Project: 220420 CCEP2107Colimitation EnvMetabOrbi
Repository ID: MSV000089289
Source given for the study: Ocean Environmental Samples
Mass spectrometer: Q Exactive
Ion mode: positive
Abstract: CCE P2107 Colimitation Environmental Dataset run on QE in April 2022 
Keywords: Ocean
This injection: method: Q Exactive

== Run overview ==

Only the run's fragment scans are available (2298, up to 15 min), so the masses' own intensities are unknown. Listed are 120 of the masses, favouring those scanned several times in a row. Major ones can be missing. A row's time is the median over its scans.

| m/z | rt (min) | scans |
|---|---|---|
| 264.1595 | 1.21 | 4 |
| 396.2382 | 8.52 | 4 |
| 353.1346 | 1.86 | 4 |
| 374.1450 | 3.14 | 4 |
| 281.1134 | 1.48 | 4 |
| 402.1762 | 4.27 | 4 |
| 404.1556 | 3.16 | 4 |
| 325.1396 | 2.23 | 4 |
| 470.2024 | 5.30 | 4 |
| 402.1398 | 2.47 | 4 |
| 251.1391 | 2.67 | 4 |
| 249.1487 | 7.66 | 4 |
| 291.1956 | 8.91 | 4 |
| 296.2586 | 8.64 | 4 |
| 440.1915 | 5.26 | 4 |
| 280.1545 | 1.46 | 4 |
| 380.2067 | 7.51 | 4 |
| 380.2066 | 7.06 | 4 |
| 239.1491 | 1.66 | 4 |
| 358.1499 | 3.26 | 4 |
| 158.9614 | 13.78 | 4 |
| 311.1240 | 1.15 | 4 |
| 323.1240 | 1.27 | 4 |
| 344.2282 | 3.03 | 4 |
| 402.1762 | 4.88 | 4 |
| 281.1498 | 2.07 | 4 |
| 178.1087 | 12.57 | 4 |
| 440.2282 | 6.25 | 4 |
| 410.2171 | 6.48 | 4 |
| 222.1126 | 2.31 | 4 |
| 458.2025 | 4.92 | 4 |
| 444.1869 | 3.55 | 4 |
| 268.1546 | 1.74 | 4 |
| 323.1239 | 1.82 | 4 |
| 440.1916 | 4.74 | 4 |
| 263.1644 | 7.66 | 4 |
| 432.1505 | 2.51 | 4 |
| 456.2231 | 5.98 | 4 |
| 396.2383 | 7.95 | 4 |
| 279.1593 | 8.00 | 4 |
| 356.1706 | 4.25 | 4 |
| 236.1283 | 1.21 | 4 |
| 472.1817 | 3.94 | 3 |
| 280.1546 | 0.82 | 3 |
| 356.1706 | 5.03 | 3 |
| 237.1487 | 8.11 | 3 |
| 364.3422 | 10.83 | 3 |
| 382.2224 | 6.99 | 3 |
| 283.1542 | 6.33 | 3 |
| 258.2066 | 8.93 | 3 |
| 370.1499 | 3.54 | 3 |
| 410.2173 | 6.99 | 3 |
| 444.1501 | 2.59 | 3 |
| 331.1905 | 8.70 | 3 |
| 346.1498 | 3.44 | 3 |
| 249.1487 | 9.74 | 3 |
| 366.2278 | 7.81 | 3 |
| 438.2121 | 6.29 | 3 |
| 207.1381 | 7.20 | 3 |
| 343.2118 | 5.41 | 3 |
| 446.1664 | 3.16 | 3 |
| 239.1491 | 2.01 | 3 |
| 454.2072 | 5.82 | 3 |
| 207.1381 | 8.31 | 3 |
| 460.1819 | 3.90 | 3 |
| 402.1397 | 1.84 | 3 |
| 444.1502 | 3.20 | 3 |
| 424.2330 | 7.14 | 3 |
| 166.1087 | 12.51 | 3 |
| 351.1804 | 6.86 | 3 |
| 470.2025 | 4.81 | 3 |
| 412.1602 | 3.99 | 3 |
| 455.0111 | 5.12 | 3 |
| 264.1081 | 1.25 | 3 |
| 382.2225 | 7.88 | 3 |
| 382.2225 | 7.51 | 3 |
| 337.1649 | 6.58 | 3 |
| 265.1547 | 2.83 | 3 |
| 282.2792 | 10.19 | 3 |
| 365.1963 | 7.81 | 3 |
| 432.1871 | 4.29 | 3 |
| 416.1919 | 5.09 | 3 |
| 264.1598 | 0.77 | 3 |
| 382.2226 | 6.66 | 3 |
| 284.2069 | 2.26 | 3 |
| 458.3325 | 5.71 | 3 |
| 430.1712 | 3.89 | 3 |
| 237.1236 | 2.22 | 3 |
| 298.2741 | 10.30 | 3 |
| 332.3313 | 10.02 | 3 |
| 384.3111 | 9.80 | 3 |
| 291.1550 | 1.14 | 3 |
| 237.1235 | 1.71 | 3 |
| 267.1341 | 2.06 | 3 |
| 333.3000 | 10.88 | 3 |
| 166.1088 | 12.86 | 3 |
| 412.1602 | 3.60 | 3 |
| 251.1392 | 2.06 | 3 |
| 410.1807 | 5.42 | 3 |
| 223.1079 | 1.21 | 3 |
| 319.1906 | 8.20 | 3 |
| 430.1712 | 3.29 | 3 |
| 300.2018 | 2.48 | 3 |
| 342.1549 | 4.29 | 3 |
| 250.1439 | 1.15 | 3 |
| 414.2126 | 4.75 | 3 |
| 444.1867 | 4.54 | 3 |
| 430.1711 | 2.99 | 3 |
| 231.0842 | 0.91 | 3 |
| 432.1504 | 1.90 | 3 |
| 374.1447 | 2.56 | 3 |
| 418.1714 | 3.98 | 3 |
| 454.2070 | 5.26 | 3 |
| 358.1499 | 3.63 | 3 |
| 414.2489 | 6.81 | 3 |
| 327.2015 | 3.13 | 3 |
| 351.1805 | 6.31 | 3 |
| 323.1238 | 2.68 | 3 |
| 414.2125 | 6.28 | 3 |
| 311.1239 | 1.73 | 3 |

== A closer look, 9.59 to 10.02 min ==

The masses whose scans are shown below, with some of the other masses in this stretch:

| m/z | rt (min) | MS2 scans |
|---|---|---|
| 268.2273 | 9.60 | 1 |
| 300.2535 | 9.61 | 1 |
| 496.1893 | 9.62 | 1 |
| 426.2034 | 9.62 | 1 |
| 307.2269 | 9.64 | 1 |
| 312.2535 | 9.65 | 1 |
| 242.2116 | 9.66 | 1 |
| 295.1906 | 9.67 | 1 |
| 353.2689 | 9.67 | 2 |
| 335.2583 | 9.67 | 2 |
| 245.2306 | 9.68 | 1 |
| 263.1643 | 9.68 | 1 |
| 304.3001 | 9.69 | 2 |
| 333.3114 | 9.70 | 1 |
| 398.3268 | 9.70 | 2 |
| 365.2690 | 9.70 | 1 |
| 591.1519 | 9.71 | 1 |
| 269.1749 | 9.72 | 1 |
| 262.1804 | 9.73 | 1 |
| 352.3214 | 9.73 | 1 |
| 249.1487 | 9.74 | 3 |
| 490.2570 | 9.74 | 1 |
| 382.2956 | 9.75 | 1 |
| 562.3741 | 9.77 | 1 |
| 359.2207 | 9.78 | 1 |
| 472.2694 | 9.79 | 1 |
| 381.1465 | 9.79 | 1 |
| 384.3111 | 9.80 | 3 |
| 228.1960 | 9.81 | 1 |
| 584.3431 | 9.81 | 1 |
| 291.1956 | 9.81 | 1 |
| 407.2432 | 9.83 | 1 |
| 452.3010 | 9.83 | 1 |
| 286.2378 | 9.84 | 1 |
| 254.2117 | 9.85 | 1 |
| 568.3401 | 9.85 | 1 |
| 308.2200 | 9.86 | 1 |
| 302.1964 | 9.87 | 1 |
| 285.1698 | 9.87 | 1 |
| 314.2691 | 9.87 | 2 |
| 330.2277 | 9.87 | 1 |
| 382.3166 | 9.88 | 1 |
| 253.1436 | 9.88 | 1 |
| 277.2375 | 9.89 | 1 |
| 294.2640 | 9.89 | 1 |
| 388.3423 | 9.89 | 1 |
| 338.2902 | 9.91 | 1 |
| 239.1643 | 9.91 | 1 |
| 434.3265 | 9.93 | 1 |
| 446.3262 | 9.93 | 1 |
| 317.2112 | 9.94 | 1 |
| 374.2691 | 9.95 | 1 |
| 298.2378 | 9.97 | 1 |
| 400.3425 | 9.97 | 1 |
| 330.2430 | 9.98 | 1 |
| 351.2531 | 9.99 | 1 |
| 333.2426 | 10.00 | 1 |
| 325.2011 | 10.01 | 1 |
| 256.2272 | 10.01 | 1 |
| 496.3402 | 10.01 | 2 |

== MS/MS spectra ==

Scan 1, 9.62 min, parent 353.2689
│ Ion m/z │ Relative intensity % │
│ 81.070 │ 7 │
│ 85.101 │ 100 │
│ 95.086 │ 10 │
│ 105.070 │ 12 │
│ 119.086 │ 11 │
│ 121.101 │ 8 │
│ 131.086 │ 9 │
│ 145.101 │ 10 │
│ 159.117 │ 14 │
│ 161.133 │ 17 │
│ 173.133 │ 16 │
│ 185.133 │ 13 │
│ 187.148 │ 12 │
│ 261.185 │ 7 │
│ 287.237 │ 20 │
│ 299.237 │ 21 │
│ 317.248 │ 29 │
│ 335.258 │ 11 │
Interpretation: The ion is C21H37O4+.
Assigned peaks: m/z 335.258 C21H35O3+ (loss of H2O) | m/z 317.248 C21H33O2+ (loss of 2 H2O) | m/z 299.237 C21H31O+ (loss of 3 H2O) | m/z 287.237 C20H31O+ | m/z 187.148 C14H19+ | m/z 185.133 C14H17+ | m/z 173.133 C13H17+ | m/z 161.133 C12H17+ | m/z 159.117 C12H15+ | m/z 131.086 C10H11+ | m/z 119.086 C9H11+ | m/z 105.070 C8H9+ | m/z 95.086 C7H11+ | m/z 85.101 C6H13+ | m/z 81.070 C6H9+

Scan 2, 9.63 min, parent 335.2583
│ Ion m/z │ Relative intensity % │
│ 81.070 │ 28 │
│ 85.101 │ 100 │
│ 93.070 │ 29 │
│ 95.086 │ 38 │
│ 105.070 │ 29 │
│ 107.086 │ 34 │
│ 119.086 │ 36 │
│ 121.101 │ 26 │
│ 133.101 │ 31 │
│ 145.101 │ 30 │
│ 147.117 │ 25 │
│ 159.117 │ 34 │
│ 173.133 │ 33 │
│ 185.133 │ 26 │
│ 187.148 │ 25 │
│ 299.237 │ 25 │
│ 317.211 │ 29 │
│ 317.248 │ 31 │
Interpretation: The ion is C21H35O3+.
Assigned peaks: m/z 317.248 C21H33O2+ (loss of H2O) | m/z 299.237 C21H31O+ (loss of 2 H2O) | m/z 187.148 C14H19+ | m/z 173.133 C13H17+ | m/z 159.117 C12H15+ | m/z 147.117 C11H15+ | m/z 119.086 C9H11+ | m/z 107.086 C8H11+ | m/z 105.070 C8H9+ | m/z 95.086 C7H11+ | m/z 93.070 C7H9+ | m/z 85.101 C6H13+ | m/z 81.070 C6H9+

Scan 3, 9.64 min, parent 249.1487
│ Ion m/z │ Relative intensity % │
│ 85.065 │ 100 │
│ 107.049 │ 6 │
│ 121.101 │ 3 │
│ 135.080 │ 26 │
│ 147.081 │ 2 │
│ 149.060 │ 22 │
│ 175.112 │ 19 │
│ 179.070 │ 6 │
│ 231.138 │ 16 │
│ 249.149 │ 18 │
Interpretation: The ion is C15H21O3+.
Assigned peaks: m/z 249.149 precursor | m/z 231.138 C15H19O2+ (loss of H2O) | m/z 179.070 C10H11O3+ (loss of C5H10) | m/z 175.112 C12H15O+ (loss of C3H6O2) | m/z 149.060 C9H9O2+ | m/z 107.049 C7H7O+ | m/z 85.065 C5H9O+

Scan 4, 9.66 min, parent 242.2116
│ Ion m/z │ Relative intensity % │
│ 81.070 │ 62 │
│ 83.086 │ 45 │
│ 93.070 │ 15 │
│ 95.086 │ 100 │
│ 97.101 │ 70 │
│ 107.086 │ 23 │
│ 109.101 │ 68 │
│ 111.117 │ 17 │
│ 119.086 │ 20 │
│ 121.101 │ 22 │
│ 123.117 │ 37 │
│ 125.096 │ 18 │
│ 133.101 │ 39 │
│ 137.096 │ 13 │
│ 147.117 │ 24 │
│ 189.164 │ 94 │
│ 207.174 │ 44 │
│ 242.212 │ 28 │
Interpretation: The ion is C14H28NO2+.
Assigned peaks: m/z 242.212 precursor | m/z 207.174 C14H23O+ (loss of H2O + NH3) | m/z 189.164 C14H21+ (loss of 2 H2O + NH3) | m/z 147.117 C11H15+ | m/z 125.096 C8H13O+ | m/z 123.117 C9H15+ | m/z 119.086 C9H11+ | m/z 111.117 C8H15+ | m/z 109.101 C8H13+ | m/z 107.086 C8H11+ | m/z 97.101 C7H13+ | m/z 95.086 C7H11+ | m/z 93.070 C7H9+ | m/z 83.086 C6H11+ | m/z 81.070 C6H9+

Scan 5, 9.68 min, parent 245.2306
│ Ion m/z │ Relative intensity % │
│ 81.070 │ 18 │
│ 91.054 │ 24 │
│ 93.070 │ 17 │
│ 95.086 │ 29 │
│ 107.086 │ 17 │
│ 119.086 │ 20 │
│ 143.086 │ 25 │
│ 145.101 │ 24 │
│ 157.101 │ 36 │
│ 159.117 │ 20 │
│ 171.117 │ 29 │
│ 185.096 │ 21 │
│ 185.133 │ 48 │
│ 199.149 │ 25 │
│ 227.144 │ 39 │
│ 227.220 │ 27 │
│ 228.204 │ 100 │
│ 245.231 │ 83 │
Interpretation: The ion is C14H30NO2+. The selected precursor is its M+1 isotope peak.

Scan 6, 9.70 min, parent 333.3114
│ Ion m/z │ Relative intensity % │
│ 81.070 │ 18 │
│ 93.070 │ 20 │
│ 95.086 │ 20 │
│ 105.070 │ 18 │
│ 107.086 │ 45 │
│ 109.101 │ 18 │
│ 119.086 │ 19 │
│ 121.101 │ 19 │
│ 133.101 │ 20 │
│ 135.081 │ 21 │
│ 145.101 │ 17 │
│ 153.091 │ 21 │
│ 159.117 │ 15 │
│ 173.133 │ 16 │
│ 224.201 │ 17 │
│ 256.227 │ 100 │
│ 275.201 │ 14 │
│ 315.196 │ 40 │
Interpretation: Low-mass fragments fit 119.086 C9H11+, 109.101 C8H13+, 107.086 C8H11+, 105.070 C8H9+, 95.086 C7H11+, 93.070 C7H9+, 81.070 C6H9+.

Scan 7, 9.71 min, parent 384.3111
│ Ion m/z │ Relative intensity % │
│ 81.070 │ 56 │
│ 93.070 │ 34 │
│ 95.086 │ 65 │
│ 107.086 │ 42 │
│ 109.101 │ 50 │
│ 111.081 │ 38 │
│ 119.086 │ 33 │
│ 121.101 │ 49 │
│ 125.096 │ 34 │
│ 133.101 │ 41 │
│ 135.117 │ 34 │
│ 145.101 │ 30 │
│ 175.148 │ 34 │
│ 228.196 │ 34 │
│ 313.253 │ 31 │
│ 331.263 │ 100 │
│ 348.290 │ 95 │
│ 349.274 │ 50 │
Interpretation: The ion is C22H42NO4+.
Assigned peaks: m/z 349.274 C22H37O3+ (loss of H2O + NH3) | m/z 348.290 C22H38NO2+ (loss of 2 H2O) | m/z 331.263 C22H35O2+ (loss of 2 H2O + NH3) | m/z 313.253 C22H33O+ | m/z 228.196 C13H26NO2+ | m/z 175.148 C13H19+ | m/z 135.117 C10H15+ | m/z 125.096 C8H13O+ | m/z 119.086 C9H11+ | m/z 111.081 C7H11O+ | m/z 109.101 C8H13+ | m/z 107.086 C8H11+ | m/z 95.086 C7H11+ | m/z 93.070 C7H9+ | m/z 81.070 C6H9+

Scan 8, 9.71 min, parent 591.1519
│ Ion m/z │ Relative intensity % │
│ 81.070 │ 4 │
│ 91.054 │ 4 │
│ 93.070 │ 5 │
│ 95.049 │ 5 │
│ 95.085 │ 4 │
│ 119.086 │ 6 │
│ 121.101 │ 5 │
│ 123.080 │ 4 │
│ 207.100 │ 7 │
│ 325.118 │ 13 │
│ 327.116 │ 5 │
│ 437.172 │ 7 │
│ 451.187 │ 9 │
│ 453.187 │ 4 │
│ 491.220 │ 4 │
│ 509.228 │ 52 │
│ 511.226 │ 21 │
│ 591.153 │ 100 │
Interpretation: Low-mass fragments fit 123.080 C8H11O+, 119.086 C9H11+, 95.085 C7H11+, 95.049 C6H7O+, 93.070 C7H9+, 91.054 C7H7+, 81.070 C6H9+.

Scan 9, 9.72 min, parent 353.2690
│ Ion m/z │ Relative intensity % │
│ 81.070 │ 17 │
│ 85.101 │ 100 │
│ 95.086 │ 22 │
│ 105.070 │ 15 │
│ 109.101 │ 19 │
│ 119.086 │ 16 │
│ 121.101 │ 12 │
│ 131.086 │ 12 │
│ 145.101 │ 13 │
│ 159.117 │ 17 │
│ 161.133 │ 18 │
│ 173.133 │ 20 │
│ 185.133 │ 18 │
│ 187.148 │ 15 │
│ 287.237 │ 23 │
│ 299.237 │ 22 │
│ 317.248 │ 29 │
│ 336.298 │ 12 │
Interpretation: Likely formula C21H36O4 ([M+H]+, ion C21H37O4+).
Assigned peaks: m/z 317.248 C21H33O2+ (loss of 2 H2O) | m/z 299.237 C21H31O+ (loss of 3 H2O) | m/z 287.237 C20H31O+ | m/z 187.148 C14H19+ | m/z 185.133 C14H17+ | m/z 173.133 C13H17+ | m/z 161.133 C12H17+ | m/z 159.117 C12H15+ | m/z 131.086 C10H11+ | m/z 119.086 C9H11+ | m/z 109.101 C8H13+ | m/z 105.070 C8H9+ | m/z 95.086 C7H11+ | m/z 85.101 C6H13+ | m/z 81.070 C6H9+

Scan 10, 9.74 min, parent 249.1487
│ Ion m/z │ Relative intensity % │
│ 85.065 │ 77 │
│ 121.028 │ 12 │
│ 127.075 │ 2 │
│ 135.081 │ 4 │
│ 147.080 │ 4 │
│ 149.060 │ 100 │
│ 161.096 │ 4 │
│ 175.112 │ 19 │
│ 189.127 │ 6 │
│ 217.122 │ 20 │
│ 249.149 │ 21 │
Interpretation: The ion is C15H21O3+.
Assigned peaks: m/z 249.149 precursor | m/z 217.122 C14H17O2+ (loss of CH4O) | m/z 189.127 C13H17O+ (loss of C2H4O2) | m/z 175.112 C12H15O+ (loss of C3H6O2) | m/z 149.060 C9H9O2+ | m/z 121.028 C7H5O2+ | m/z 85.065 C5H9O+

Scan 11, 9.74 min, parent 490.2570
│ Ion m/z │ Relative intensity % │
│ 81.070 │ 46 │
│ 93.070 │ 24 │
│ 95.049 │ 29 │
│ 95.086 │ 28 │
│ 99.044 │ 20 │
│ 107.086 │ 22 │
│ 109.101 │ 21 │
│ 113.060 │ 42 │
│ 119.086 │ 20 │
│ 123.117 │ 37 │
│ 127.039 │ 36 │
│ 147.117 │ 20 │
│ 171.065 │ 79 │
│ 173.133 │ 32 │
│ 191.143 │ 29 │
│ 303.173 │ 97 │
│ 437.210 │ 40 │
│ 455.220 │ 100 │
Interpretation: Ion formula probably C23H41NO8P+. This ion alone may not settle the call.
Assigned peaks: m/z 455.220 C23H36O7P+ (loss of H2O + NH3) | m/z 437.210 C23H34O6P+ (loss of 2 H2O + NH3) | m/z 303.173 C15H28O4P+ | m/z 191.143 C13H19O+ | m/z 173.133 C13H17+ | m/z 171.065 C8H11O4+ | m/z 147.117 C11H15+ | m/z 127.039 C6H7O3+ | m/z 123.117 C9H15+ | m/z 119.086 C9H11+ | m/z 113.060 C6H9O2+ | m/z 109.101 C8H13+ | m/z 107.086 C8H11+ | m/z 99.044 C5H7O2+ | m/z 95.086 C7H11+ | m/z 95.049 C6H7O+ | m/z 93.070 C7H9+ | m/z 81.070 C6H9+

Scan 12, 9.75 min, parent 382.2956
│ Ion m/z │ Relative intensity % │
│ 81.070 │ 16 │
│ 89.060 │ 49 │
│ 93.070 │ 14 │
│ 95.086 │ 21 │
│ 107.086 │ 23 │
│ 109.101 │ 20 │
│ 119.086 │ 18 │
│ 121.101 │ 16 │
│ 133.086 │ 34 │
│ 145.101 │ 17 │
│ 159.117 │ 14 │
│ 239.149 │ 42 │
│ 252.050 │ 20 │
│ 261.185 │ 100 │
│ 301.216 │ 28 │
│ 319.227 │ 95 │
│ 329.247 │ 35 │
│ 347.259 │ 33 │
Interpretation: Likely formula C22H36O4 ([M+NH4]+, ion C22H40NO4+).
Assigned peaks: m/z 347.259 C22H35O3+ (loss of H2O + NH3) | m/z 329.247 C22H33O2+ (loss of 2 H2O + NH3) | m/z 319.227 C20H31O3+ | m/z 301.216 C20H29O2+ | m/z 159.117 C12H15+ | m/z 119.086 C9H11+ | m/z 109.101 C8H13+ | m/z 107.086 C8H11+ | m/z 95.086 C7H11+ | m/z 93.070 C7H9+ | m/z 81.070 C6H9+

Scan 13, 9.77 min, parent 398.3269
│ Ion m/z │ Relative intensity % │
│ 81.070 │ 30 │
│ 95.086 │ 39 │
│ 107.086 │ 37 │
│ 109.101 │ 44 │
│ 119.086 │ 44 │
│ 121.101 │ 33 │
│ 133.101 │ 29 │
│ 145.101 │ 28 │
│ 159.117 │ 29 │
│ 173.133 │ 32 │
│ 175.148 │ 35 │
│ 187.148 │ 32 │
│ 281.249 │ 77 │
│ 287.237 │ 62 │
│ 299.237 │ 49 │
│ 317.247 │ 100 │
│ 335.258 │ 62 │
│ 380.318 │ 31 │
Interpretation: Ion formula probably C23H44NO4+.
Assigned peaks: m/z 335.258 C21H35O3+ | m/z 317.247 C21H33O2+ | m/z 299.237 C21H31O+ | m/z 287.237 C20H31O+ | m/z 281.249 C18H33O2+ | m/z 187.148 C14H19+ | m/z 175.148 C13H19+ | m/z 173.133 C13H17+ | m/z 159.117 C12H15+ | m/z 119.086 C9H11+ | m/z 109.101 C8H13+ | m/z 107.086 C8H11+ | m/z 95.086 C7H11+ | m/z 81.070 C6H9+

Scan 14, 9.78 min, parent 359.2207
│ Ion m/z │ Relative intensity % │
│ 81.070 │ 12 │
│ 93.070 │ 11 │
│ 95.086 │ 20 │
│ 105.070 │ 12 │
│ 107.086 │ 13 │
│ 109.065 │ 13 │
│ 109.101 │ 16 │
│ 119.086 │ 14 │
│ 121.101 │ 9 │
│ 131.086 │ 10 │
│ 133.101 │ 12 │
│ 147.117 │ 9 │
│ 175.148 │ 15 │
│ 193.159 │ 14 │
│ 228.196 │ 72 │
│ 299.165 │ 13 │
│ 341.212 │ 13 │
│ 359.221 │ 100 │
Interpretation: Ion formula probably C22H31O4+. This scan alone may not settle the call.
Assigned peaks: m/z 359.221 precursor | m/z 341.212 C22H29O3+ (loss of H2O) | m/z 299.165 C19H23O3+ (loss of C3H8O) | m/z 193.159 C13H21O+ | m/z 175.148 C13H19+ | m/z 147.117 C11H15+ | m/z 131.086 C10H11+ | m/z 119.086 C9H11+ | m/z 109.101 C8H13+ | m/z 109.065 C7H9O+ | m/z 107.086 C8H11+ | m/z 105.070 C8H9+ | m/z 95.086 C7H11+ | m/z 93.070 C7H9+ | m/z 81.070 C6H9+

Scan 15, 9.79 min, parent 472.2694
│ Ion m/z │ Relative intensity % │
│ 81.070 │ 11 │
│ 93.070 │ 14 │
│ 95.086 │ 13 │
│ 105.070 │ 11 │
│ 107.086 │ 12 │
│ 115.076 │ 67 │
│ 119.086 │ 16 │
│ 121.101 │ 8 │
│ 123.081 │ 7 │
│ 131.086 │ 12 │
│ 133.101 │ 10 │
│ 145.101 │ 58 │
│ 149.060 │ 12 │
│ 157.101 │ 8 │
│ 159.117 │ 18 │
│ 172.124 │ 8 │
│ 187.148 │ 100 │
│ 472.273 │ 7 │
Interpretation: Ion formula probably C27H38NO6+.
Assigned peaks: m/z 472.273 precursor | m/z 187.148 C14H19+ | m/z 159.117 C12H15+ | m/z 157.101 C12H13+ | m/z 149.060 C9H9O2+ | m/z 131.086 C10H11+ | m/z 123.081 C8H11O+ | m/z 119.086 C9H11+ | m/z 115.076 C6H11O2+ | m/z 107.086 C8H11+ | m/z 105.070 C8H9+ | m/z 95.086 C7H11+ | m/z 93.070 C7H9+ | m/z 81.070 C6H9+

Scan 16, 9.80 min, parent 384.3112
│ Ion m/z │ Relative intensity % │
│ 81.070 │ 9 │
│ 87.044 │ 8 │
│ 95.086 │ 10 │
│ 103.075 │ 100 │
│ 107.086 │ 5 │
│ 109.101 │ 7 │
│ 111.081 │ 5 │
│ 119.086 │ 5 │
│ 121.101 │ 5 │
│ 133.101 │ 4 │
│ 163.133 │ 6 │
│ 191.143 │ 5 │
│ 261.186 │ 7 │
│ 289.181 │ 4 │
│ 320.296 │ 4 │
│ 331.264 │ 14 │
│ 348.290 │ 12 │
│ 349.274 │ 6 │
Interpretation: Ion formula probably C22H42NO4+.
Assigned peaks: m/z 349.274 C22H37O3+ (loss of H2O + NH3) | m/z 348.290 C22H38NO2+ (loss of 2 H2O) | m/z 331.264 C22H35O2+ (loss of 2 H2O + NH3) | m/z 320.296 C21H38NO+ (loss of CH2O2 + H2O) | m/z 191.143 C13H19O+ | m/z 163.133 C8H19O3+ | m/z 119.086 C9H11+ | m/z 111.081 C7H11O+ | m/z 109.101 C8H13+ | m/z 107.086 C8H11+ | m/z 103.075 C5H11O2+ | m/z 95.086 C7H11+ | m/z 87.044 C4H7O2+ | m/z 81.070 C6H9+

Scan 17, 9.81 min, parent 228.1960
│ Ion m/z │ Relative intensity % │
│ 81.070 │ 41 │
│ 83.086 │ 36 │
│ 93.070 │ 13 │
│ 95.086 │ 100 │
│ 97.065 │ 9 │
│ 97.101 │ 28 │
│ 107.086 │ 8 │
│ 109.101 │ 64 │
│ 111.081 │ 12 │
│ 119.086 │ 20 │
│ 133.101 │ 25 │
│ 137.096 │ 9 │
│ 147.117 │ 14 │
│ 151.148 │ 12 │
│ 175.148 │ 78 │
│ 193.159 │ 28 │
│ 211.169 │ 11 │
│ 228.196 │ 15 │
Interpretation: The ion is C13H26NO2+. Class: Fatty Acyls.
Assigned peaks: m/z 228.196 precursor | m/z 211.169 C13H23O2+ (loss of NH3) | m/z 193.159 C13H21O+ (loss of H2O + NH3) | m/z 175.148 C13H19+ (loss of 2 H2O + NH3) | m/z 151.148 C11H19+ (loss of C2H7NO2) | m/z 147.117 C11H15+ | m/z 119.086 C9H11+ | m/z 111.081 C7H11O+ | m/z 109.101 C8H13+ | m/z 107.086 C8H11+ | m/z 97.101 C7H13+ | m/z 97.065 C6H9O+ | m/z 95.086 C7H11+ | m/z 93.070 C7H9+ | m/z 83.086 C6H11+ | m/z 81.070 C6H9+

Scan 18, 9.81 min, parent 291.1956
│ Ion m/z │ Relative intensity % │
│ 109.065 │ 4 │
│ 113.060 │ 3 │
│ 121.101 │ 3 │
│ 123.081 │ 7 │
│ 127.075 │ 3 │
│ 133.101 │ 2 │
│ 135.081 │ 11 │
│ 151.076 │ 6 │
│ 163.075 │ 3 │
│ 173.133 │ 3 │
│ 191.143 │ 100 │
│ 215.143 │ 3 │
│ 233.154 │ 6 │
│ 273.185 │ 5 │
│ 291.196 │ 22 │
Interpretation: The ion is C18H27O3+.
Assigned peaks: m/z 291.196 precursor | m/z 273.185 C18H25O2+ (loss of H2O) | m/z 233.154 C15H21O2+ (loss of C3H6O) | m/z 191.143 C13H19O+ | m/z 151.076 C9H11O2+ | m/z 123.081 C8H11O+ | m/z 109.065 C7H9O+

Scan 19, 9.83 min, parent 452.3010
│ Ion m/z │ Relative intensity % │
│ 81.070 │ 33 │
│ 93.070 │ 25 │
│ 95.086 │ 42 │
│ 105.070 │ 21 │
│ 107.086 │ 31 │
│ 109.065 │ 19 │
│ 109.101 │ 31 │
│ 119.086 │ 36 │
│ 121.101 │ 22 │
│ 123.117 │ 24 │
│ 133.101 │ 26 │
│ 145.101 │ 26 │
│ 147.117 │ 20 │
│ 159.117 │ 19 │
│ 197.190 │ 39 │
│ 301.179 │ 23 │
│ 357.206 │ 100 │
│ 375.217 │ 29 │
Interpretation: Ion formula probably C25H42NO6+.
Assigned peaks: m/z 375.217 C22H31O5+ | m/z 357.206 C22H29O4+ | m/z 197.190 C13H25O+ | m/z 159.117 C12H15+ | m/z 147.117 C11H15+ | m/z 123.117 C9H15+ | m/z 119.086 C9H11+ | m/z 109.101 C8H13+ | m/z 109.065 C7H9O+ | m/z 107.086 C8H11+ | m/z 105.070 C8H9+ | m/z 95.086 C7H11+ | m/z 93.070 C7H9+ | m/z 81.070 C6H9+

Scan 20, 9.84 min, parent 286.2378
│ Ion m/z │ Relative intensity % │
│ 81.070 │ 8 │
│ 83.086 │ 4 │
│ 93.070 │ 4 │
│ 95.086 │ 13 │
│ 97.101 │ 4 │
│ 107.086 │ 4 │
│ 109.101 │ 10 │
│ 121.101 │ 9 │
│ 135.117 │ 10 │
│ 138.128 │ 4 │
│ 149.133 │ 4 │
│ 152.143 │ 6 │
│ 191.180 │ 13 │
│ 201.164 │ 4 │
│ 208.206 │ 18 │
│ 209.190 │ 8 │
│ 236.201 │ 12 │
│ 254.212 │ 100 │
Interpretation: The ion is C16H32NO3+.
Assigned peaks: m/z 254.212 C15H28NO2+ (loss of CH4O) | m/z 236.201 C15H26NO+ | m/z 209.190 C14H25O+ (loss of C2H7NO2) | m/z 208.206 C14H26N+ (loss of C2H6O3) | m/z 191.180 C14H23+ | m/z 152.143 C10H18N+ | m/z 138.128 C9H16N+ | m/z 135.117 C10H15+ | m/z 109.101 C8H13+ | m/z 107.086 C8H11+ | m/z 95.086 C7H11+ | m/z 83.086 C6H11+ | m/z 81.070 C6H9+

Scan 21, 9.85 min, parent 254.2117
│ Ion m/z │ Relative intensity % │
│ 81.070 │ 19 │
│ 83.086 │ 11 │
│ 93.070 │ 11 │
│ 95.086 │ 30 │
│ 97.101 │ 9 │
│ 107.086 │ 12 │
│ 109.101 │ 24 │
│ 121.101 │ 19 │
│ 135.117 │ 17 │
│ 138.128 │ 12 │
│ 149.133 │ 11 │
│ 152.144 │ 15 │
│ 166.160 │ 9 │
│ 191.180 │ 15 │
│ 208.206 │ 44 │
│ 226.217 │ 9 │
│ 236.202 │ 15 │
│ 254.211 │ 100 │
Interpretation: The ion is C15H28NO2+.
Assigned peaks: m/z 254.211 precursor | m/z 236.202 C15H26NO+ (loss of H2O) | m/z 226.217 C14H28NO+ (loss of CO) | m/z 208.206 C14H26N+ (loss of CH2O2) | m/z 191.180 C14H23+ (loss of CH5NO2) | m/z 166.160 C11H20N+ (loss of C4H8O2) | m/z 152.144 C10H18N+ | m/z 149.133 C11H17+ | m/z 138.128 C9H16N+ | m/z 135.117 C10H15+ | m/z 109.101 C8H13+ | m/z 107.086 C8H11+ | m/z 97.101 C7H13+ | m/z 95.086 C7H11+ | m/z 93.070 C7H9+ | m/z 83.086 C6H11+ | m/z 81.070 C6H9+

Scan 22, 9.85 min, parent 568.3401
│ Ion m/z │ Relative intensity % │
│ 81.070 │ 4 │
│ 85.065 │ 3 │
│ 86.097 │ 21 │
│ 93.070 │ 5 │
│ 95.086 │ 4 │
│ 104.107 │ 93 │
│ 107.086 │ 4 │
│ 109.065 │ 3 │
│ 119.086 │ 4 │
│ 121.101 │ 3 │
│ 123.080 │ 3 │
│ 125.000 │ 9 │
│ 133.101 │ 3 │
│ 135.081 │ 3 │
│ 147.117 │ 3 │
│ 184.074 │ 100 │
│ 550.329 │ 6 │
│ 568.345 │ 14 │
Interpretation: [M+H]+ of LPC 22:6, C30H50NO7P (rule-based lipid annotation).
Assigned peaks: m/z 568.345 precursor | m/z 550.329 C30H49NO6P+ (loss of H2O) | m/z 184.074 C5H15NO4P+ | m/z 125.000 C2H6O4P+ | m/z 107.086 C8H11+ | m/z 104.107 C5H14NO+ | m/z 95.086 C7H11+ | m/z 93.070 C7H9+ | m/z 86.097 C5H12N+

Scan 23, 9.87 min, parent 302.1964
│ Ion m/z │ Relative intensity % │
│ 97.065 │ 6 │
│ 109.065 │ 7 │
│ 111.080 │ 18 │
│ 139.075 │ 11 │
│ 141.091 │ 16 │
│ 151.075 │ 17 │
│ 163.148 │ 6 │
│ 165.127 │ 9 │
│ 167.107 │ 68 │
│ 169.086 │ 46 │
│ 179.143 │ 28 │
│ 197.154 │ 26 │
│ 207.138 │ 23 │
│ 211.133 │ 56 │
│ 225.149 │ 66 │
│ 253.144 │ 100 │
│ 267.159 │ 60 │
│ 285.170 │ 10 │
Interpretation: The ion is C15H28NO5+.
Assigned peaks: m/z 285.170 C15H25O5+ (loss of NH3) | m/z 267.159 C15H23O4+ (loss of H2O + NH3) | m/z 253.144 C14H21O4+ | m/z 225.149 C13H21O3+ (loss of C2H7NO2) | m/z 211.133 C12H19O3+ (loss of C3H9NO2) | m/z 207.138 C13H19O2+ | m/z 197.154 C12H21O2+ | m/z 179.143 C12H19O+ | m/z 169.086 C9H13O3+ | m/z 167.107 C10H15O2+ | m/z 165.127 C11H17O+ | m/z 163.148 C12H19+ | m/z 151.075 C9H11O2+ | m/z 141.091 C8H13O2+ | m/z 139.075 C8H11O2+ | m/z 111.080 C7H11O+ | m/z 109.065 C7H9O+ | m/z 97.065 C6H9O+

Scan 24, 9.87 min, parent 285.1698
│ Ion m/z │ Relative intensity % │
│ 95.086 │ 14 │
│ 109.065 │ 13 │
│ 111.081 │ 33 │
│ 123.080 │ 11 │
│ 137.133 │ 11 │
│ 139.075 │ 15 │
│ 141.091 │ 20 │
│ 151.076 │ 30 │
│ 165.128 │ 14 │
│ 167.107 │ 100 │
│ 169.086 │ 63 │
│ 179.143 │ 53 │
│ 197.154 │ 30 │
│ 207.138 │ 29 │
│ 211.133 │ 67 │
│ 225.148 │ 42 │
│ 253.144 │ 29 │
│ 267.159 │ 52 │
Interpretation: The ion is C15H25O5+.
Assigned peaks: m/z 267.159 C15H23O4+ (loss of H2O) | m/z 253.144 C14H21O4+ (loss of CH4O) | m/z 225.148 C13H21O3+ (loss of C2H4O2) | m/z 211.133 C12H19O3+ (loss of C3H6O2) | m/z 207.138 C13H19O2+ (loss of C2H6O3) | m/z 197.154 C12H21O2+ (loss of C3H4O3) | m/z 179.143 C12H19O+ | m/z 169.086 C9H13O3+ | m/z 167.107 C10H15O2+ | m/z 165.128 C11H17O+ | m/z 151.076 C9H11O2+ | m/z 141.091 C8H13O2+ | m/z 139.075 C8H11O2+ | m/z 137.133 C10H17+ | m/z 123.080 C8H11O+ | m/z 111.081 C7H11O+ | m/z 109.065 C7H9O+ | m/z 95.086 C7H11+

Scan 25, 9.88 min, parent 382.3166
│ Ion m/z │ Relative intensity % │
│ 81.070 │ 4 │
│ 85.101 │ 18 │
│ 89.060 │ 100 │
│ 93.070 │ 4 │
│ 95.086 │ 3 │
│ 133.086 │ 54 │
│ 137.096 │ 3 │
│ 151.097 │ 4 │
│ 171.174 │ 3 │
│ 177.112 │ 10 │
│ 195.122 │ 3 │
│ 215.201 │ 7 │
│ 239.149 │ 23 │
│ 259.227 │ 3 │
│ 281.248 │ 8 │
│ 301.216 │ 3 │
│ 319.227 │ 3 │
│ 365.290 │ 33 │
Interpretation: Likely formula C19H40O6 ([M+NH4]+, ion C19H44NO6+). Class: Organooxygen compounds.
Assigned peaks: m/z 365.290 C19H41O6+ (loss of NH3) | m/z 281.248 C18H33O2+ | m/z 239.149 C10H23O6+ | m/z 177.112 C8H17O4+ | m/z 151.097 C6H15O4+ | m/z 93.070 C7H9+ | m/z 89.060 C4H9O2+ | m/z 85.101 C6H13+

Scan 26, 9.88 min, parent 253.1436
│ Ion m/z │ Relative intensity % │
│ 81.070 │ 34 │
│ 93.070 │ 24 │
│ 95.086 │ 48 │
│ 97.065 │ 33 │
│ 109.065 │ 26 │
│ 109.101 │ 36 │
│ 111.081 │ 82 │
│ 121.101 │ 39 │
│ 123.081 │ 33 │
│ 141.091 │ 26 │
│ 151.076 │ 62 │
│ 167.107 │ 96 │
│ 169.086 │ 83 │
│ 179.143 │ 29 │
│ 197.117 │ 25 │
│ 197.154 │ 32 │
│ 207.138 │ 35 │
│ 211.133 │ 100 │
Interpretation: The ion is C14H21O4+.
Assigned peaks: m/z 211.133 C12H19O3+ (loss of C2H2O) | m/z 207.138 C13H19O2+ (loss of CH2O2) | m/z 197.154 C12H21O2+ (loss of C2O2) | m/z 197.117 C11H17O3+ (loss of C3H4O) | m/z 179.143 C12H19O+ (loss of C2H2O3) | m/z 169.086 C9H13O3+ (loss of C5H8O) | m/z 167.107 C10H15O2+ (loss of C4H6O2) | m/z 151.076 C9H11O2+ | m/z 141.091 C8H13O2+ | m/z 123.081 C8H11O+ | m/z 111.081 C7H11O+ | m/z 109.101 C8H13+ | m/z 109.065 C7H9O+ | m/z 97.065 C6H9O+ | m/z 95.086 C7H11+ | m/z 93.070 C7H9+ | m/z 81.070 C6H9+

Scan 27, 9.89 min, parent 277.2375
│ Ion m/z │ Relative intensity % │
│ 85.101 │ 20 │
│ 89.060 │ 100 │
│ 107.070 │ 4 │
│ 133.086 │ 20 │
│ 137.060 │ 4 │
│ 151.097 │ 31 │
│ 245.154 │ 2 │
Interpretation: Likely 2-[2-(2-nonoxyethoxy)ethoxy]ethanol, CCCCCCCCCOCCOCCOCCO (C15H32O4, [M+H]+). Class: Organooxygen compounds.
Ranked candidates for C15H32O4 [M+H]+: 2-[2-(2-nonoxyethoxy)ethoxy]ethanol, CCCCCCCCCOCCOCCOCCO 74% | 2-[2-[2-(2-methyloctoxy)ethoxy]ethoxy]ethanol, CCCCCCC(C)COCCOCCOCCO 3% | none of these 23%
Assigned peaks: m/z 151.097 C6H15O4+ (piece *OCCOCCOCCO) | m/z 107.070 C4H11O3+ (piece *OCCOCCO) | m/z 85.101 C6H13+ (piece *CCCCCC)

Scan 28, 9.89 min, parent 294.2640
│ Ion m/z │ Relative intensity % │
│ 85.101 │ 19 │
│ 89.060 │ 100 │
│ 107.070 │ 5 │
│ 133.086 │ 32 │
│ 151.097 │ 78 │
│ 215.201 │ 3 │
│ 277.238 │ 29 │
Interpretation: Appears at about the same time as scan 27, and together they fit one molecule, C15H32O4, as [M+H]+ there and [M+NH4]+ here. The ion is then C15H36NO4+.
Ranked candidates for C15H32O4 [M+NH4]+: 2-[2-(2-nonoxyethoxy)ethoxy]ethanol, CCCCCCCCCOCCOCCOCCO 45% | 2-[2-[2-(7-methyloctoxy)ethoxy]ethoxy]ethanol, CC(C)CCCCCCOCCOCCOCCO 4% | none of these 51%
Assigned peaks: m/z 277.238 C15H33O4+ (loss of NH3) | m/z 151.097 C6H15O4+ | m/z 107.070 C4H11O3+ | m/z 85.101 C6H13+

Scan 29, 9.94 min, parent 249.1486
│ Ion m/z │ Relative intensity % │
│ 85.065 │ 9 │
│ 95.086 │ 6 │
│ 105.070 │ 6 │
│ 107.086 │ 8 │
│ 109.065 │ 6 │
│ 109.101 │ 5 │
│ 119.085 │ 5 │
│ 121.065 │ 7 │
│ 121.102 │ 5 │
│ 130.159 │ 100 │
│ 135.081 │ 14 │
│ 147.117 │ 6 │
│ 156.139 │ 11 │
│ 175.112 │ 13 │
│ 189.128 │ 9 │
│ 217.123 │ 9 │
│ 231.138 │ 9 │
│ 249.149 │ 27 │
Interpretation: The ion is C15H21O3+. Much of the strong signal is not assigned to this ion.

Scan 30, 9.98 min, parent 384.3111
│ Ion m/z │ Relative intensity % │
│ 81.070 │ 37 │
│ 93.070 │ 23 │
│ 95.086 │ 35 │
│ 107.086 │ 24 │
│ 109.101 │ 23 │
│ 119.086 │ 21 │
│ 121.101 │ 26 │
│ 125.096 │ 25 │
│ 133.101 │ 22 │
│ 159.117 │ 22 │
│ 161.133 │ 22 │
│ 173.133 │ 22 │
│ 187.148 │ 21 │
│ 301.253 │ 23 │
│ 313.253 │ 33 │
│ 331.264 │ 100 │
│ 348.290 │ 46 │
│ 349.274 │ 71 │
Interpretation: Ion formula probably C22H42NO4+.
Assigned peaks: m/z 349.274 C22H37O3+ (loss of H2O + NH3) | m/z 348.290 C22H38NO2+ (loss of 2 H2O) | m/z 331.264 C22H35O2+ (loss of 2 H2O + NH3) | m/z 313.253 C22H33O+ | m/z 301.253 C21H33O+ | m/z 187.148 C14H19+ | m/z 173.133 C13H17+ | m/z 161.133 C12H17+ | m/z 159.117 C12H15+ | m/z 125.096 C8H13O+ | m/z 119.086 C9H11+ | m/z 109.101 C8H13+ | m/z 107.086 C8H11+ | m/z 95.086 C7H11+ | m/z 93.070 C7H9+ | m/z 81.070 C6H9+

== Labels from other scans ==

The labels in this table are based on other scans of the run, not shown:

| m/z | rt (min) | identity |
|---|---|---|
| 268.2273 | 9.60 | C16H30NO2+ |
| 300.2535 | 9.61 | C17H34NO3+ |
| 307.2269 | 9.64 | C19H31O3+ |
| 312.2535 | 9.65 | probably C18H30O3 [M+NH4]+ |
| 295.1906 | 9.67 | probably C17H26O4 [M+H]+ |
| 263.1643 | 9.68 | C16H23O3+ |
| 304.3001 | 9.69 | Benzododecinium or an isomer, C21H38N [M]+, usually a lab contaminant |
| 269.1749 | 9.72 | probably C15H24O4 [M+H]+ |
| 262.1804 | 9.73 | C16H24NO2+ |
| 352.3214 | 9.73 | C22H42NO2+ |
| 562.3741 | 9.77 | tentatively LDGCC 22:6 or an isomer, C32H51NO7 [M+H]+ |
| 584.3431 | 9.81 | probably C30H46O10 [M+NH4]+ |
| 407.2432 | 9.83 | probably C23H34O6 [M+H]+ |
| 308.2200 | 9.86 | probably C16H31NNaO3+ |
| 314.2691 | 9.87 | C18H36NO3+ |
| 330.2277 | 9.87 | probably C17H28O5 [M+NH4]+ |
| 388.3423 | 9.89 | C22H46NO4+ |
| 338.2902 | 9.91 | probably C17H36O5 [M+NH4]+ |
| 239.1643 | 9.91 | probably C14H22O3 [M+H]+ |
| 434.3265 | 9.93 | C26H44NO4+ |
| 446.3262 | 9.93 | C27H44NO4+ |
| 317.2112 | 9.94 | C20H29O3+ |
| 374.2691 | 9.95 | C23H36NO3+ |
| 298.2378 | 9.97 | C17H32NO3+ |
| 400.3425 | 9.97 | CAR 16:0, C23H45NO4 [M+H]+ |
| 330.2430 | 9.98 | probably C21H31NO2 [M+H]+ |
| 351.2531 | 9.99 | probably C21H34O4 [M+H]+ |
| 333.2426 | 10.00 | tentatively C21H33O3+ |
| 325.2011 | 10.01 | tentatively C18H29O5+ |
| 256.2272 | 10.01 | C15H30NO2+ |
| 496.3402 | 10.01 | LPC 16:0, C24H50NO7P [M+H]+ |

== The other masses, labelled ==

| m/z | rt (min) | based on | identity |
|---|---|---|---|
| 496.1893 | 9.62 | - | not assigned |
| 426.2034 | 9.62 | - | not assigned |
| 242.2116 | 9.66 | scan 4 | C14H28NO2+ |
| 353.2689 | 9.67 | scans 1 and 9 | probably C21H36O4 [M+H]+ |
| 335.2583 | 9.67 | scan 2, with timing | probably [M+H-H2O]+ of the molecule that gives 353.2689 (C21H36O4) |
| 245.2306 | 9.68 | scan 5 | perhaps an isotope peak of C14H30NO2+ |
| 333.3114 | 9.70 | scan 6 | not assigned |
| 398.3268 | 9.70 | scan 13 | tentatively C23H44NO4+ |
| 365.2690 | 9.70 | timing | probably [M+H]+ of the molecule that gives 382.2956 (C22H36O4) |
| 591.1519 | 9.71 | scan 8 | not assigned |
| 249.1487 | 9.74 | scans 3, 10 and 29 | C15H21O3+ |
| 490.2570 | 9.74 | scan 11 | tentatively C23H41NO8P+ |
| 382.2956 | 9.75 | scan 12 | probably C22H36O4 [M+NH4]+ |
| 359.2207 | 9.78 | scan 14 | tentatively C22H31O4+ |
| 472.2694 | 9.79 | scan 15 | tentatively C27H38NO6+ |
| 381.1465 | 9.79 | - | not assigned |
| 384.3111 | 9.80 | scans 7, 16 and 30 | C22H42NO4+ |
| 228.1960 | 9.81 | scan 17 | C13H26NO2+ |
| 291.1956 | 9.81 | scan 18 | C18H27O3+ |
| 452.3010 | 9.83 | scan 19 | tentatively C25H42NO6+ |
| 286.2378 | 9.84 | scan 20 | C16H32NO3+ |
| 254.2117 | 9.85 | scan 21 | C15H28NO2+ |
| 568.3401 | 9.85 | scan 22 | LPC 22:6, C30H50NO7P [M+H]+ |
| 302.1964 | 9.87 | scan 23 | C15H28NO5+ |
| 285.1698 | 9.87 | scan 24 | C15H25O5+ |
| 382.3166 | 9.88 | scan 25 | probably C19H40O6 [M+NH4]+ |
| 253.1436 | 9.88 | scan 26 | C14H21O4+ |
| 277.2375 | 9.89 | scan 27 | likely 2-[2-(2-nonoxyethoxy)ethoxy]ethanol, C15H32O4 [M+H]+, usually a lab contaminant |
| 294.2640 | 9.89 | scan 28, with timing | probably [M+NH4]+ of the molecule that gives 277.2375 (likely 2-[2-(2-nonoxyethoxy)ethoxy]ethanol), usually a lab contaminant |

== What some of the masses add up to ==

- At 9.67 min, 2 masses probably come from one molecule, C21H36O4: 353.2689 [M+H]+ and 335.2583 [M+H-H2O]+.
- At 9.75 min, 2 masses probably come from one molecule, C22H36O4: 382.2956 [M+NH4]+ and 365.2690 [M+H]+.
- At 9.89 min, 2 masses probably come from one molecule, likely 2-[2-(2-nonoxyethoxy)ethoxy]ethanol (C15H32O4), usually a lab contaminant: 277.2375 [M+H]+ and 294.2640 [M+NH4]+.